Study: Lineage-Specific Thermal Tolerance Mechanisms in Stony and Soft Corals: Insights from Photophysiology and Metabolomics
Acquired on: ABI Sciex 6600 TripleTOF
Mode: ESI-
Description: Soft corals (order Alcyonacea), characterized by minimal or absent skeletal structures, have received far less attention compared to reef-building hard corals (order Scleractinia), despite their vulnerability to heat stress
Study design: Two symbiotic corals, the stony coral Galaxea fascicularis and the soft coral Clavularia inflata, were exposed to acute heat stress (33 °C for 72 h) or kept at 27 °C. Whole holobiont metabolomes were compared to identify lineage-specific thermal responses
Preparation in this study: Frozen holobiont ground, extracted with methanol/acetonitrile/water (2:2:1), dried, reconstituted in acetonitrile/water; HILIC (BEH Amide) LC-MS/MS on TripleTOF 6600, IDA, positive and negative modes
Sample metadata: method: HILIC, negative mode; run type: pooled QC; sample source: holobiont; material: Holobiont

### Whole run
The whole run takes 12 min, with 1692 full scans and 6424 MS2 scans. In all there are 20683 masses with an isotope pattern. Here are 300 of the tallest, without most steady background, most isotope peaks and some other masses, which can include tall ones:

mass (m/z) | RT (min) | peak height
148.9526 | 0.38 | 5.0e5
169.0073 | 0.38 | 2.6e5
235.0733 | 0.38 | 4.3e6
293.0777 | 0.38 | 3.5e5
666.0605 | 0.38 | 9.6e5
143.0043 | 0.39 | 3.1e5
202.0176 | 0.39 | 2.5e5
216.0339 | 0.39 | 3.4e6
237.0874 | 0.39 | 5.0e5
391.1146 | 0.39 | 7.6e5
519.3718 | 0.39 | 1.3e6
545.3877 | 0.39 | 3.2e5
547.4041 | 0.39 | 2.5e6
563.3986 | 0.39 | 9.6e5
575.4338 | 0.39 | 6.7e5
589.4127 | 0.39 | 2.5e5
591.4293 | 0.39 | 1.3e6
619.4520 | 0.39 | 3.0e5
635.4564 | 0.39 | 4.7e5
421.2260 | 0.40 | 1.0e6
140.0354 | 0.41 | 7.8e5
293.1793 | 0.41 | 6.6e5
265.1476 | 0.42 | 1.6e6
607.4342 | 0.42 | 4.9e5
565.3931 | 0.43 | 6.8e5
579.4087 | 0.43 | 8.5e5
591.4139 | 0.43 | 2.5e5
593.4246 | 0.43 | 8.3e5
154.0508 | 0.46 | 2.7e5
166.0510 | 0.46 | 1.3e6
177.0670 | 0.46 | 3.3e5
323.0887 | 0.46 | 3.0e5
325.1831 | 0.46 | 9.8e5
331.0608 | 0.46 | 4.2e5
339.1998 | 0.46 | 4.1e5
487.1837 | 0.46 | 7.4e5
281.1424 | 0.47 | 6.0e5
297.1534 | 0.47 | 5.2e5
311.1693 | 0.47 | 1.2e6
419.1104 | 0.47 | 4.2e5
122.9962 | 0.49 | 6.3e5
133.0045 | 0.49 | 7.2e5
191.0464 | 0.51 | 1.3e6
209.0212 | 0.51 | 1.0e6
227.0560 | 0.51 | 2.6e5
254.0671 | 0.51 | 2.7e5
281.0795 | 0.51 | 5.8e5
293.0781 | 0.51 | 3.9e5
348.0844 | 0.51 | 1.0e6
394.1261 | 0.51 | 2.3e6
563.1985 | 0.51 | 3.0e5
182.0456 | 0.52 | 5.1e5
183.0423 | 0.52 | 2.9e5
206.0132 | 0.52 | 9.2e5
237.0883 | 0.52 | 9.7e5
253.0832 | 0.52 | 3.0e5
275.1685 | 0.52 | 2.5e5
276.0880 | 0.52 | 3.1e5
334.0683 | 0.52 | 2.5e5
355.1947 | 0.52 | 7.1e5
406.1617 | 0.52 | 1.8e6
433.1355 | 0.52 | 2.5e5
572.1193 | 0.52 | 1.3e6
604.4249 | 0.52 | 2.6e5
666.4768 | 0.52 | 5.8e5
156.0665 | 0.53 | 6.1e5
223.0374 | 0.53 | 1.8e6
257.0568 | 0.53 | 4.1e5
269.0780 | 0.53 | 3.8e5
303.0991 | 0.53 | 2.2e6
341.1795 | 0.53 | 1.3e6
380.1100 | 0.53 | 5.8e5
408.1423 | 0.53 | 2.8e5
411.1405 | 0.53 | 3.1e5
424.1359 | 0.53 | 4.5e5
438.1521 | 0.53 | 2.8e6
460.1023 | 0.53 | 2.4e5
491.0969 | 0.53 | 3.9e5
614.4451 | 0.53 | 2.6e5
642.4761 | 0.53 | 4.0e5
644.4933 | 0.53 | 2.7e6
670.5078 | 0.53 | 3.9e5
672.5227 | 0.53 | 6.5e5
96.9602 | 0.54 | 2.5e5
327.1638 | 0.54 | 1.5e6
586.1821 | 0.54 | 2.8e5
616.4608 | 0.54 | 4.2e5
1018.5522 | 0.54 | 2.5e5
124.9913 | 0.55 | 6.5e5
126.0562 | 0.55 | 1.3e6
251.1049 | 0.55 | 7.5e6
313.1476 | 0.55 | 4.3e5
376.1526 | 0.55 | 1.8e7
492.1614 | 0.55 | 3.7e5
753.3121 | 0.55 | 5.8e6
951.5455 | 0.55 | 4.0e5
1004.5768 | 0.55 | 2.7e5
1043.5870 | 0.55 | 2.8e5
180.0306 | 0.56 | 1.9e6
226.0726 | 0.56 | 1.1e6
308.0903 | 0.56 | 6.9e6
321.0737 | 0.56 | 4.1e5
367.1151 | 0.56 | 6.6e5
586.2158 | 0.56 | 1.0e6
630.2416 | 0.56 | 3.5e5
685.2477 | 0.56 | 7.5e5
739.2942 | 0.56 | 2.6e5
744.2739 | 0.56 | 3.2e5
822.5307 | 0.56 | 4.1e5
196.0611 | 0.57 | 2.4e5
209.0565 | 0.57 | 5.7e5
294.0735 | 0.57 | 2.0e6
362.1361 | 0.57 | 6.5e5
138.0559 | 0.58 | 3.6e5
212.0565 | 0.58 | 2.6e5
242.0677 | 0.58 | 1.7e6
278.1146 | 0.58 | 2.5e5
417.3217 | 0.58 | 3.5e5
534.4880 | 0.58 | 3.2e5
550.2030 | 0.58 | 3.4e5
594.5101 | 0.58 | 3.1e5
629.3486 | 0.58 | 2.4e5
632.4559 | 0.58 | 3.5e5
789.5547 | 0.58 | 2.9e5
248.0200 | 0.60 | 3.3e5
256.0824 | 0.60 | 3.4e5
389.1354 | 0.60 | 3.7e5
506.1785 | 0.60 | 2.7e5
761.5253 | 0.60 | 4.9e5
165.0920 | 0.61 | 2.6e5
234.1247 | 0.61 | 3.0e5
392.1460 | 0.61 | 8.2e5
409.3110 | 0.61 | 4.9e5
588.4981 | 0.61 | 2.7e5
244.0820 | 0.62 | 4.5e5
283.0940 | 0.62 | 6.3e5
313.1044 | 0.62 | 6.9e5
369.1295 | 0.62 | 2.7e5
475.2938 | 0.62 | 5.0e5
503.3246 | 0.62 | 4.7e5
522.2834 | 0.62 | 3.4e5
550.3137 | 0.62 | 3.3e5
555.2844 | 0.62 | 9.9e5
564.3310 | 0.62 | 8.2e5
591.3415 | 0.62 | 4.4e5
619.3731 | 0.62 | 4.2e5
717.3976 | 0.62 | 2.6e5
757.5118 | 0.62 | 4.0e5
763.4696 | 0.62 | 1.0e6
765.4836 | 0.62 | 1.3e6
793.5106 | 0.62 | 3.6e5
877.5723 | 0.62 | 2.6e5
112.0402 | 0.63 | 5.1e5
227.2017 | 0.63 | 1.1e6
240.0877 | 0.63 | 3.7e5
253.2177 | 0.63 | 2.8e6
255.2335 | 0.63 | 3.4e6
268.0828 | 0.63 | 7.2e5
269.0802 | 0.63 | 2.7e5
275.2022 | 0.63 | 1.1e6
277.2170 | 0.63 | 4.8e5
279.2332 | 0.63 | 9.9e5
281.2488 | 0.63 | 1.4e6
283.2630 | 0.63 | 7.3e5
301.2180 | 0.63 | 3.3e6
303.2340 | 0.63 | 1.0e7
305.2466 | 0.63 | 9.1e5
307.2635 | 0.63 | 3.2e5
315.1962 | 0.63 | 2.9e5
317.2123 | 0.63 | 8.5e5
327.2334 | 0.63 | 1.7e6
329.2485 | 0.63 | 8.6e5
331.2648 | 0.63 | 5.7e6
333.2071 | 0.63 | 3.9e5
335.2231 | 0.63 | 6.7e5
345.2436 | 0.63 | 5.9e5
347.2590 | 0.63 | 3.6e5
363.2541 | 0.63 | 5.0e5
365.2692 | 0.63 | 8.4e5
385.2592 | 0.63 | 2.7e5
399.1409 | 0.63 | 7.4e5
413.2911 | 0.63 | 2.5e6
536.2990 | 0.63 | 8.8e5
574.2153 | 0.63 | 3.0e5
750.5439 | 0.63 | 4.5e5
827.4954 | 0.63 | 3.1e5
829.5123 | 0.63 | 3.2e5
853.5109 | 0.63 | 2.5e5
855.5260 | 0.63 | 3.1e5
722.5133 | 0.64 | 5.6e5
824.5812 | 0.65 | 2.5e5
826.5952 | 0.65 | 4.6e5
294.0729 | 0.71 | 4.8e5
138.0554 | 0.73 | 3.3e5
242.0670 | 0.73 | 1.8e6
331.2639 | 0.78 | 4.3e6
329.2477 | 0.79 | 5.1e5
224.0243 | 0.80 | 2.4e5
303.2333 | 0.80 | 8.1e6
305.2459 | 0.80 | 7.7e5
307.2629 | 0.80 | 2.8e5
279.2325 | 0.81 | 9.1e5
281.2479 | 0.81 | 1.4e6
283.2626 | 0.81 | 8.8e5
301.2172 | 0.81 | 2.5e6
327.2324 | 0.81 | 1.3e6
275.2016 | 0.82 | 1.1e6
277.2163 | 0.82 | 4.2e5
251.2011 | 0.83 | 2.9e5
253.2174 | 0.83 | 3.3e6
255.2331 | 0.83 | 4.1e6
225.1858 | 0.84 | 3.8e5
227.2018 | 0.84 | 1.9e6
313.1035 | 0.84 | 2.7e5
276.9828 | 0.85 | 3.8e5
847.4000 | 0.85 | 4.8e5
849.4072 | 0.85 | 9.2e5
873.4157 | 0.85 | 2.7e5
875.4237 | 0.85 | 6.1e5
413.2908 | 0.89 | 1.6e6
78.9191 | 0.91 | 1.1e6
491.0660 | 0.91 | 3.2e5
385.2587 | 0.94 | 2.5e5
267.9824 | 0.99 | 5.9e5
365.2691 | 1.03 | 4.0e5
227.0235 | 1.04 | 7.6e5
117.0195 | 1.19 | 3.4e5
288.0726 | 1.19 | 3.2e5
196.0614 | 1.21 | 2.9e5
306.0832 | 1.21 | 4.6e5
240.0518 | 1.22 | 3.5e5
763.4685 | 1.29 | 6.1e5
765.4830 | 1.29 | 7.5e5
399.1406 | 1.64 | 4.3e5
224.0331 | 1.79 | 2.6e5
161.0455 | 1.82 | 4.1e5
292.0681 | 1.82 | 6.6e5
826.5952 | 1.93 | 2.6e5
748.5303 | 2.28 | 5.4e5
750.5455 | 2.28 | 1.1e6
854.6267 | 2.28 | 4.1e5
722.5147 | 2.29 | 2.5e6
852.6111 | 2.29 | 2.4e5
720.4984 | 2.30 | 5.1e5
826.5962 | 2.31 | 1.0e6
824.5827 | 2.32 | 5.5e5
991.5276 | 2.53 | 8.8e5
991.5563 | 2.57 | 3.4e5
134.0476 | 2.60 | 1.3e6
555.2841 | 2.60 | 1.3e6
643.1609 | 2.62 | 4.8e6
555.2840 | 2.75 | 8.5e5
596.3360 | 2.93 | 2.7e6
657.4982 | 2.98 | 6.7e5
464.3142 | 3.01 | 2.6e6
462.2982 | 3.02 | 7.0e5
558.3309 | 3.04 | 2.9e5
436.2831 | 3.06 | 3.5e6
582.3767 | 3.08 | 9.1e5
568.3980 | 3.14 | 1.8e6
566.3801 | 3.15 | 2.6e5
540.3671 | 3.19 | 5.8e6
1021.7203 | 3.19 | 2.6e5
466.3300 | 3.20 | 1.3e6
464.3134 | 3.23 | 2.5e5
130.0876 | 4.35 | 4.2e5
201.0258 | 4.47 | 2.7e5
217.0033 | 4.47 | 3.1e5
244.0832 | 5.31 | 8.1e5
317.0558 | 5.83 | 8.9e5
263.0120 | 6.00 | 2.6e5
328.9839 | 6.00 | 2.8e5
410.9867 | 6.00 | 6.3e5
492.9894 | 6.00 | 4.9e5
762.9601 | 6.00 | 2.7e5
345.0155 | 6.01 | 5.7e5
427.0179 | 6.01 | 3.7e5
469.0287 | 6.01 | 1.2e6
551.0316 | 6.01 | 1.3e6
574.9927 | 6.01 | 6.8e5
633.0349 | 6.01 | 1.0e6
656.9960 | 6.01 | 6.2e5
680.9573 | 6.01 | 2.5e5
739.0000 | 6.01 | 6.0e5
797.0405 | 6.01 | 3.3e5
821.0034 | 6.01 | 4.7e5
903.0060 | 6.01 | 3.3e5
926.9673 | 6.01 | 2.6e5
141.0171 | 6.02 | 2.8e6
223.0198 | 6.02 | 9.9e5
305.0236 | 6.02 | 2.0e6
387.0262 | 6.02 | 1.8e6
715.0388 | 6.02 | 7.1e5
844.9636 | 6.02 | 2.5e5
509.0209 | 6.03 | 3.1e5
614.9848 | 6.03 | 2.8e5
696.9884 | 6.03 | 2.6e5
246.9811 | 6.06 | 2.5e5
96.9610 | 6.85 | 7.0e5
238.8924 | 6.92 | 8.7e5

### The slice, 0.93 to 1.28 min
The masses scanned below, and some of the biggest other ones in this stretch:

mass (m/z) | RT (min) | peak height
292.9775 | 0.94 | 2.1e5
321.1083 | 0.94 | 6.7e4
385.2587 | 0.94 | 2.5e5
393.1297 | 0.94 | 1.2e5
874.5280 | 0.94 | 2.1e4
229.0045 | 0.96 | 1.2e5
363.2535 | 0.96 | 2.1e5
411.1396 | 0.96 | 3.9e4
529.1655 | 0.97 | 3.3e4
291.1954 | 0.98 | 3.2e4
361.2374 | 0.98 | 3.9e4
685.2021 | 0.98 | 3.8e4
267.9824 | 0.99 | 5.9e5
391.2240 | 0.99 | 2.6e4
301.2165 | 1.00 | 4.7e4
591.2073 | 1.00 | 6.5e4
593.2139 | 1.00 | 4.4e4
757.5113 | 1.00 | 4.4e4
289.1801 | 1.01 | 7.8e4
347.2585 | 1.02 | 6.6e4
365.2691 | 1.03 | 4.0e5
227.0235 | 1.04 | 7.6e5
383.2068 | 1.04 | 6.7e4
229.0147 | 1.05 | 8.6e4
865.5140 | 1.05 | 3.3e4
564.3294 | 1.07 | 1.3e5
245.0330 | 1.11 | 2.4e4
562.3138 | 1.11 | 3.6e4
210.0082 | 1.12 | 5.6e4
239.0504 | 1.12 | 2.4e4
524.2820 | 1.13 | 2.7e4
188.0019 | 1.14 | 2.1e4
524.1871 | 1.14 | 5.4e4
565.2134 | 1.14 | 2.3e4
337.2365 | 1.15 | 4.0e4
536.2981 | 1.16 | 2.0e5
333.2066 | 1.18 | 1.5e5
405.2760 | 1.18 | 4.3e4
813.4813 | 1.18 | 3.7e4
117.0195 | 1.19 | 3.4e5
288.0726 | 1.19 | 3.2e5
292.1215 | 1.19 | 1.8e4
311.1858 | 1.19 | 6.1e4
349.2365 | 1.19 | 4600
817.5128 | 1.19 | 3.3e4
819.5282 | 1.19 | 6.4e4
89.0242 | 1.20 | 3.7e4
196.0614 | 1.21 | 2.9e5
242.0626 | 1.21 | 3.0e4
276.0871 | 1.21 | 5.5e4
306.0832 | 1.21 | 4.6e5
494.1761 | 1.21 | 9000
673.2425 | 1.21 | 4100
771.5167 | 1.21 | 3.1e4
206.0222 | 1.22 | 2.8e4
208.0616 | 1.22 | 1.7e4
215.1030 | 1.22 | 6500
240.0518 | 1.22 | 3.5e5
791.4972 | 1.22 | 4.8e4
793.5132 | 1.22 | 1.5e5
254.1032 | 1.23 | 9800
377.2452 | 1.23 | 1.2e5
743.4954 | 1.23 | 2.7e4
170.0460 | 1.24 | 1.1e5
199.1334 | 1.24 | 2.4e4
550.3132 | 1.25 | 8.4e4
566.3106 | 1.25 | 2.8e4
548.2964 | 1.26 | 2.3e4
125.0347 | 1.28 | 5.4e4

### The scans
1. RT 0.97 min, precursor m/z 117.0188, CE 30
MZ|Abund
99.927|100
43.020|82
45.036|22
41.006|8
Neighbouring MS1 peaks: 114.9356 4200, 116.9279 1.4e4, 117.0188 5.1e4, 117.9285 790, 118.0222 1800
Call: Likely formula C4H6O4 ([M-H]-, ion C4H5O4-).
Peak assignments: 45.036 C2H5O- (C2O3 lost) | 43.020 C2H3O- (C2H2O3 lost)
Structure candidates for C4H6O4 [M-H]-, most likely first: 2-ethoxy-2-oxoacetic acid, CCOC(=O)C(=O)O 36% | something else 64%

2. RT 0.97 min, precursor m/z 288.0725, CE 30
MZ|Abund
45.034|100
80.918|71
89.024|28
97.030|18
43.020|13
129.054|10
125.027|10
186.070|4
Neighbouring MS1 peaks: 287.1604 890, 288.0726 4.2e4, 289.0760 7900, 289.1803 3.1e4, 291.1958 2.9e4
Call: Fragments with one fitting formula: 89.024 C3H5O3-, 45.034 C2H5O-, 43.020 C2H3O-. No formula scored well. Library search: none.

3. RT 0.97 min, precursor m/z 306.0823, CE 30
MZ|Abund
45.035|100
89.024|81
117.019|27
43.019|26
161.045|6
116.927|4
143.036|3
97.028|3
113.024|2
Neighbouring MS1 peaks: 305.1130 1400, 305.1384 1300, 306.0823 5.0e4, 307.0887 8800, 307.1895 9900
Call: Tentative composition C11H16NO9-.
Peak assignments: 161.045 C6H9O5- | 117.019 C4H5O4- | 89.024 C3H5O3- | 45.035 C2H5O- | 43.019 C2H3O-

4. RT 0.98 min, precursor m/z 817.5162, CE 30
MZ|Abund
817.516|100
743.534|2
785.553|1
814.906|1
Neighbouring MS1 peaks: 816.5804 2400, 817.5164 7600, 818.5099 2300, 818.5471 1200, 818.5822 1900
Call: Tentative composition C43H78O12P-. Another ion of the same compound would help confirm this.

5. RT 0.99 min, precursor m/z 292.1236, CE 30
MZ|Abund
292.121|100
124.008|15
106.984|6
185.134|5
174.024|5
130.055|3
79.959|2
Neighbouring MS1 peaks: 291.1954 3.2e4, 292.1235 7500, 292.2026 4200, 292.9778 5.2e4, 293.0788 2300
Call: Likely formula C12H23NO5S ([M-H]-, ion C12H22NO5S-).
Peak assignments: 292.121 precursor | 174.024 C6H8NO3S- | 124.008 C2H6NO3S-

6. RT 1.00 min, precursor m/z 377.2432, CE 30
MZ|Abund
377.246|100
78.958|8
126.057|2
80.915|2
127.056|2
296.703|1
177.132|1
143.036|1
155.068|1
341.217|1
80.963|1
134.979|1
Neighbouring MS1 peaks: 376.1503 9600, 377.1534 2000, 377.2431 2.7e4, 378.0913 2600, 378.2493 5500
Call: Likely formula C19H39O5P ([M-H]-, ion C19H38O5P-). This scan alone may not settle the call.
Peak assignments: 377.246 precursor | 127.056 C10H7- | 78.958 O3P-
Structure candidates for C19H39O5P [M-H]-, most likely first: CCCCCCCCCCCCCCCCOCC1COP(=O)(O)O1 11% | something else 89%

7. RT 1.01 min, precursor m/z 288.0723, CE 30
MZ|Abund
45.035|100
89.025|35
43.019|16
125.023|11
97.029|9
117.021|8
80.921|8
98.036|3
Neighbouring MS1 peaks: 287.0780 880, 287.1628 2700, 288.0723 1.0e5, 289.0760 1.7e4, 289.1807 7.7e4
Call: Tentative composition C11H14NO8-.
Peak assignments: 125.023 C6H5O3- | 97.029 C5H5O2- | 89.025 C3H5O3- | 45.035 C2H5O- | 43.019 C2H3O-

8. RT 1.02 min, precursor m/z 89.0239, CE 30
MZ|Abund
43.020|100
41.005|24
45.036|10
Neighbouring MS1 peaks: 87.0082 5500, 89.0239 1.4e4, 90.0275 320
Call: Appears at about the same time as scan 3, whose fragments include this mass, so it may be a piece broken off in the ion source. Without that clue: Tentative composition C3H5O3-. Possibly formed in the source.

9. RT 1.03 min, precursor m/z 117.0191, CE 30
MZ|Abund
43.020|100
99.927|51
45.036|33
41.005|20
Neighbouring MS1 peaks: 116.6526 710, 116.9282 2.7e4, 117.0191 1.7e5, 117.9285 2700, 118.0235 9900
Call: Elutes with scan 3, which has this ion among its fragments, so it may be a piece formed before the scan. Going by this scan only: Likely formula C4H6O4 ([M-H]-, ion C4H5O4-).
Peak assignments: 43.020 C2H3O- (C2H2O3 lost) | 41.005 C2HO- (C2H4O3 lost)
Structure candidates for C4H6O4 [M-H]-, most likely first: 2-ethoxy-2-oxoacetic acid, CCOC(=O)C(=O)O 36% | something else 64%

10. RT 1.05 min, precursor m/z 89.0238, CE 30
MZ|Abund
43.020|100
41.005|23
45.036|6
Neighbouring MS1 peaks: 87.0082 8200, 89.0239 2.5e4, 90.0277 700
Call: Appears at about the same time as scan 3, which has this ion among its fragments, so it may be a piece formed before the scan. Going by this scan only: Ion formula C3H5O3-; adduct and structure open. Class: Hydroxy acids and derivatives. Possibly formed in the source.
Peak assignments: 45.036 C2H5O- (CO2 lost) | 43.020 C2H3O- (CH2O2 lost)

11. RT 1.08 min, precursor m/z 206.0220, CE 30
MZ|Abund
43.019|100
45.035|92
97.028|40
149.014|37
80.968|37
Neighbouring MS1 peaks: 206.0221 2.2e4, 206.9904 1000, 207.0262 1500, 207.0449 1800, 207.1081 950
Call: Tentative composition C7H9ClNO4-. Another ion of the same compound would help confirm this.
Peak assignments: 97.028 C5H5O2- | 45.035 C2H5O- | 43.019 C2H3O-

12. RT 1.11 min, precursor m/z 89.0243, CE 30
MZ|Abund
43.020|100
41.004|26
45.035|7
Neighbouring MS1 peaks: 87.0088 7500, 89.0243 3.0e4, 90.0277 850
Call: Comes out with scan 3, which has this ion among its fragments, so it may be a piece broken off in the ion source. From this scan alone: Tentative composition C3H5O3-. Possibly formed in the source.

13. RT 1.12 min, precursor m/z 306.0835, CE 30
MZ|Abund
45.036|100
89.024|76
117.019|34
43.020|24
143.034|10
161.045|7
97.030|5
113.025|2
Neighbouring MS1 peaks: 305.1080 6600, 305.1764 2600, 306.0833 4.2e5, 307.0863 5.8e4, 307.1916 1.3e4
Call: Tentative composition C11H16NO9-.
Peak assignments: 161.045 C6H9O5- | 143.034 C6H7O4- | 117.019 C4H5O4- | 97.030 C5H5O2- | 89.024 C3H5O3- | 45.036 C2H5O- | 43.020 C2H3O-

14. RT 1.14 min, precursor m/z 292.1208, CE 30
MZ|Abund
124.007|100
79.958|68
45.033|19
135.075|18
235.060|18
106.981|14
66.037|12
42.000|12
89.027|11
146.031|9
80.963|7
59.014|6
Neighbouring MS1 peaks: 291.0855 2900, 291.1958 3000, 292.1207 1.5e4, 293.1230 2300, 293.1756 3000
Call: Fragments with one fitting formula: 59.014 C2H3O2-, 45.033 C2H5O-. Ranked ion formulas (unconfirmed): C12H22NO5S-, score 0.15. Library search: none.

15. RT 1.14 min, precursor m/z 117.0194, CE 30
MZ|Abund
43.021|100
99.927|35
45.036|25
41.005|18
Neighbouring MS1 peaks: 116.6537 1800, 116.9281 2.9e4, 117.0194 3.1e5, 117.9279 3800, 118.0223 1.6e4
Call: Comes out with scan 3, which has this ion among its fragments, so it may be a piece broken off in the ion source. From this scan alone: Ion formula C4H5O4-; adduct and structure open. Possibly formed in the source. Some main peaks are unassigned, so the spectrum may be mixed.

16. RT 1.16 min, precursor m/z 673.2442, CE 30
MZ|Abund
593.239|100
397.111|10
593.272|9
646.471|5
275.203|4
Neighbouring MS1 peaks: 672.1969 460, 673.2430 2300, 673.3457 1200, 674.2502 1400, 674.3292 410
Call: Ranked ion formulas (unconfirmed): C34H41O14-, score 0.10. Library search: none.

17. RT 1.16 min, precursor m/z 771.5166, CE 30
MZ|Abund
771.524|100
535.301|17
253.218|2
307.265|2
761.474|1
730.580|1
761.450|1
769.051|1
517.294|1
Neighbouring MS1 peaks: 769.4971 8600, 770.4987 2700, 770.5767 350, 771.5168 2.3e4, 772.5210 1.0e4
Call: Likely formula C42H77O10P ([M-H]-, ion C42H76O10P-). Class: Glycerophospholipids. This scan alone may not settle the call.
Peak assignments: 771.524 precursor | 535.301 C26H48O9P- | 307.265 C20H35O2- | 253.218 C16H29O2-

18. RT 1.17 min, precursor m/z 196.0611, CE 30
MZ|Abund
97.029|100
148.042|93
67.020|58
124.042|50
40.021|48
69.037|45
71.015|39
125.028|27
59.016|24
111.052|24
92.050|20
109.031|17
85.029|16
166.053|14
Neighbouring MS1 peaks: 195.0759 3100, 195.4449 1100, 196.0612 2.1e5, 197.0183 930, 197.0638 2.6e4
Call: Tentative composition C9H10NO4-. This scan alone may not settle the call.

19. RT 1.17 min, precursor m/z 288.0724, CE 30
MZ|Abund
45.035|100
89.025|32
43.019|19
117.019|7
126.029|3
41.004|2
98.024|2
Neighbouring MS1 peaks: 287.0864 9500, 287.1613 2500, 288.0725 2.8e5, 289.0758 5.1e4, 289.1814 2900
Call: Tentative composition C11H14NO8-.
Peak assignments: 117.019 C4H5O4- | 89.025 C3H5O3- | 45.035 C2H5O- | 43.019 C2H3O-

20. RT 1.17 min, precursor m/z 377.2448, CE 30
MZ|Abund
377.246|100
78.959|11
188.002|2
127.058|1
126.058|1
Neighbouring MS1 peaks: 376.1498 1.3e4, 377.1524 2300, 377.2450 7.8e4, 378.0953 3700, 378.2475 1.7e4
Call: Likely formula C19H39O5P ([M-H]-, ion C19H38O5P-). This scan alone may not settle the call.
Peak assignments: 377.246 precursor | 78.959 O3P-
Structure candidates for C19H39O5P [M-H]-, most likely first: CCCCCCCCCCCCCCCCOCC1COP(=O)(O)O1 11% | something else 89%

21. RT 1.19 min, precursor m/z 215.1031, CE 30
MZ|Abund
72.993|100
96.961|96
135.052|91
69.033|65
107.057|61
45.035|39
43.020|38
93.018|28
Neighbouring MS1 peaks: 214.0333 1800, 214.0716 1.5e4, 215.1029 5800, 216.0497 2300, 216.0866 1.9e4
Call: Tentative composition C12H16NaO2-. Another ion of the same compound would help confirm this. Some main peaks are unassigned, so the spectrum may be mixed.

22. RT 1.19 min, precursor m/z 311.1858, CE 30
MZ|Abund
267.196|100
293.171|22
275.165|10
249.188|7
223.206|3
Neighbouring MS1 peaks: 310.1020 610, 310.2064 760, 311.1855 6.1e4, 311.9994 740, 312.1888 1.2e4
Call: Likely formula C17H28O5 ([M-H]-, ion C17H27O5-).
Peak assignments: 275.165 C17H23O3- (2 H2O lost) | 267.196 C16H27O3- (CO2 lost) | 249.188 C16H25O2- (CH2O3 lost)
Structure candidates for C17H28O5 [M-H]-, most likely first: 11-(2-hydroxy-3,4-dimethyl-5-oxofuran-2-yl)undecanoic acid, CC1=C(C)C(O)(CCCCCCCCCCC(=O)O)OC1=O 35% | something else 65%

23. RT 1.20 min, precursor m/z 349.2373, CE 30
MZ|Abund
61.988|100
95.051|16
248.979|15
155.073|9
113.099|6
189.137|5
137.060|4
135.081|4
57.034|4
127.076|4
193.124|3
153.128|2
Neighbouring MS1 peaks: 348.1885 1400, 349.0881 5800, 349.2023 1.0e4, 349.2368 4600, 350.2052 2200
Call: Tentative composition C21H33O4-. Some main peaks are unassigned, so the spectrum may be mixed. The spectrum may be mixed.

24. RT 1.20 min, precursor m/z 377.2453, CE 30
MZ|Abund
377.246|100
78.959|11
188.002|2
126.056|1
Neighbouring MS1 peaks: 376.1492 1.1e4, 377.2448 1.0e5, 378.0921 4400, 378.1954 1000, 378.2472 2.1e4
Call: Likely formula C19H39O5P ([M-H]-, ion C19H38O5P-). This scan alone may not settle the call.
Peak assignments: 377.246 precursor | 78.959 O3P-
Structure candidates for C19H39O5P [M-H]-, most likely first: CCCCCCCCCCCCCCCCOCC1COP(=O)(O)O1 11% | something else 89%

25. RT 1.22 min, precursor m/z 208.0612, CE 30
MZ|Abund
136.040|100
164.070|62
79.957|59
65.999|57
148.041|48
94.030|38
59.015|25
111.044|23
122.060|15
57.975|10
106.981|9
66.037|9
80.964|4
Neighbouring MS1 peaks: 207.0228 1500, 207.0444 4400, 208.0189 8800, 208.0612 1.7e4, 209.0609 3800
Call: Tentative composition C10H10NO4-.
Peak assignments: 164.070 C9H10NO2- (CO2 lost) | 148.041 C8H6NO2- (C2H4O2 lost) | 136.040 C7H6NO2- (C3H4O2 lost) | 122.060 C7H8NO- (C3H2O3 lost) | 111.044 C6H7O2- (C4H3NO2 lost) | 94.030 C5H4NO- | 65.999 C3NO- | 59.015 C2H3O2-

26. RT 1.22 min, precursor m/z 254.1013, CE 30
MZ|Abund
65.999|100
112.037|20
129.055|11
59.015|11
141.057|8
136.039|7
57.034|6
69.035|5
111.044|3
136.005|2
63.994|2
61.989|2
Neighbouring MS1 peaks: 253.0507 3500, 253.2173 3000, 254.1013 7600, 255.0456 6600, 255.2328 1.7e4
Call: Likely formula C12H17NO5 ([M-H]-, ion C12H16NO5-).
Peak assignments: 136.039 C7H6NO2- | 129.055 C6H9O3- | 69.035 C4H5O- | 65.999 C3NO- | 59.015 C2H3O2- | 57.034 C3H5O-

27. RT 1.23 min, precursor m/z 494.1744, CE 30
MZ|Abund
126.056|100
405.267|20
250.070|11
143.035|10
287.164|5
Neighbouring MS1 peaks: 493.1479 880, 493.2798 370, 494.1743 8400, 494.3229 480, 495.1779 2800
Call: Ranked ion formulas (unconfirmed): C27H29NO6P-, score 0.20. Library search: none.

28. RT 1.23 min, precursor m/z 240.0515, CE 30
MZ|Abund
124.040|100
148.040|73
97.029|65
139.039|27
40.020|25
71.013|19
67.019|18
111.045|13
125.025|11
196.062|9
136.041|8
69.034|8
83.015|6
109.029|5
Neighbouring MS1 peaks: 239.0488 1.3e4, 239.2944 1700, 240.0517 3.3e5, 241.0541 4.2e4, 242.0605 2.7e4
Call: Ion formula C10H10NO6-; adduct and structure open.
Peak assignments: 196.062 C9H10NO4- (CO2 lost) | 148.040 C8H6NO2- (C2H4O4 lost) | 139.039 C7H7O3- | 136.041 C7H6NO2- | 125.025 C6H5O3- | 124.040 C6H6NO2- | 111.045 C6H7O2- | 109.029 C6H5O2- | 97.029 C5H5O2- | 83.015 C4H3O2- | 71.013 C3H3O2- | 69.034 C4H5O- | 67.019 C4H3O- | 40.020 C2H2N-

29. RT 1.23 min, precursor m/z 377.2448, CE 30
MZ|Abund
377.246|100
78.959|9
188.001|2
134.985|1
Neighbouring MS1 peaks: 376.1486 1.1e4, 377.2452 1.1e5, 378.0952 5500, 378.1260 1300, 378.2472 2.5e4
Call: Likely formula C19H39O5P ([M-H]-, ion C19H38O5P-).
Peak assignments: 377.246 precursor | 134.985 C3H4O4P- | 78.959 O3P-
Structure candidates for C19H39O5P [M-H]-, most likely first: CCCCCCCCCCCCCCCCOCC1COP(=O)(O)O1 12% | something else 88%

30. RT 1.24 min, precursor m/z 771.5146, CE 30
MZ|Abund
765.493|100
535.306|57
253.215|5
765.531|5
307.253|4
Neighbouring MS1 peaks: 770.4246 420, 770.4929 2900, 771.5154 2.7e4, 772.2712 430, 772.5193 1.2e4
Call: Tentative composition C42H76O10P-. This scan alone may not settle the call.

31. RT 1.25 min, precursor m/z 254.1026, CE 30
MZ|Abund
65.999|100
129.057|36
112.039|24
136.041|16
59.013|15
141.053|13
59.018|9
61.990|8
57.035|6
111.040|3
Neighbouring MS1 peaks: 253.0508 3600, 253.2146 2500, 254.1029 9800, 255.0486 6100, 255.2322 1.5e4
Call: Likely formula C12H17NO5 ([M-H]-, ion C12H16NO5-).
Peak assignments: 136.041 C7H6NO2- | 112.039 C5H6NO2- | 65.999 C3NO- | 59.013 C2H3O2- | 57.035 C3H5O-

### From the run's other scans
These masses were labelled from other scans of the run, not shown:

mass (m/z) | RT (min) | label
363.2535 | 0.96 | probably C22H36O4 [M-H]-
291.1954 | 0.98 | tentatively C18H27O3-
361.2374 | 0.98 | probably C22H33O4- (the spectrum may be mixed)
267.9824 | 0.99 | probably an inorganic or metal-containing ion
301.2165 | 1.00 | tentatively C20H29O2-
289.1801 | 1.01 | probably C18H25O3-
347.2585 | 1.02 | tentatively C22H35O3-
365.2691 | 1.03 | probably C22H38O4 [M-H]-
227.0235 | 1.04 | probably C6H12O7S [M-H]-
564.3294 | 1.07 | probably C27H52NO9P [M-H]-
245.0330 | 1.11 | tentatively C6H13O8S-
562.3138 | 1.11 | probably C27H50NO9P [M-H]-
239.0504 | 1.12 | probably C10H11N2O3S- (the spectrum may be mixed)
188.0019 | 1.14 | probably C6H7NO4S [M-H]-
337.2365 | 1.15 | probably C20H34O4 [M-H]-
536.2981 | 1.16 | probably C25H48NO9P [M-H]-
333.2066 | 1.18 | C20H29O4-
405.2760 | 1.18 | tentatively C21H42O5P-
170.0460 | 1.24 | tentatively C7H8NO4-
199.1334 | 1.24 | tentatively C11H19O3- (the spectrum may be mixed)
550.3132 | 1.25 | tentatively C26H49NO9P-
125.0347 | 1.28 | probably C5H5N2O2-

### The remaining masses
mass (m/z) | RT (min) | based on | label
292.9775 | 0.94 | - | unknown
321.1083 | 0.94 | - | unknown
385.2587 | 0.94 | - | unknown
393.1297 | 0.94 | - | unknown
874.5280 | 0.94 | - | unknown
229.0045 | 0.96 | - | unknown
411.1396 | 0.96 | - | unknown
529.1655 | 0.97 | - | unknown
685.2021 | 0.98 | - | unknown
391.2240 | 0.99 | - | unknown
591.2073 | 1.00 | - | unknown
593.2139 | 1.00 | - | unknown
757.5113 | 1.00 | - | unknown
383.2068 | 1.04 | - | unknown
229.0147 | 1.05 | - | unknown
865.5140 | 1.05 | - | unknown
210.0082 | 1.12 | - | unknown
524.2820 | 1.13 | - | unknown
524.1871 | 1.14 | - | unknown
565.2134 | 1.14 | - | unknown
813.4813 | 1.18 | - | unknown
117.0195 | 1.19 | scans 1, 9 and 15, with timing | C4H5O4-, probably an in-source fragment of the molecule that gives 306.0832 (tentatively C11H16NO9-)
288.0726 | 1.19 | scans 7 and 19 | tentatively C11H14NO8-
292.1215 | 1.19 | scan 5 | probably C12H23NO5S [M-H]-
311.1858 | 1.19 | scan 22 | probably C17H28O5 [M-H]-
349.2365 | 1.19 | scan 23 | tentatively C21H33O4- (the spectrum may be mixed)
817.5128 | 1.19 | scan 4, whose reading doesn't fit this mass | unknown
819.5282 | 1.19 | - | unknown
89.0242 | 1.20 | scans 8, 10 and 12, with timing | C3H5O3-, probably an in-source fragment of the molecule that gives 306.0832 (tentatively C11H16NO9-)
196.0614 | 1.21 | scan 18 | tentatively C9H10NO4-
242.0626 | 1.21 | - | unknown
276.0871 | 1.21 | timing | probably [M+Na-2H]- of the molecule that gives 254.1032 (C12H17NO5)
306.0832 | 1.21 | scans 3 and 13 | tentatively C11H16NO9-
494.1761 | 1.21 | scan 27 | unknown
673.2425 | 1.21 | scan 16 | unknown
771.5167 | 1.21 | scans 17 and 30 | probably C42H77O10P [M-H]-
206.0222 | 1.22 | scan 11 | tentatively C7H9ClNO4-
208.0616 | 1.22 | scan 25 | tentatively C10H10NO4-
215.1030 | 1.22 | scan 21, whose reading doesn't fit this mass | unknown
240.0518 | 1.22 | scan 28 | C10H10NO6-
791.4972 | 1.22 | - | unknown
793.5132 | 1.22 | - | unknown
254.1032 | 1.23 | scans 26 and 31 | probably C12H17NO5 [M-H]-
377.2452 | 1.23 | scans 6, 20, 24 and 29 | probably C19H39O5P [M-H]-
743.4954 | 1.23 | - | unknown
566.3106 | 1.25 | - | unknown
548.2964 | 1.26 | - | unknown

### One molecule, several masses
- At 1.23 min, 2 masses probably come from one molecule, C12H17NO5: 254.1032 [M-H]- and 276.0871 [M+Na-2H]-.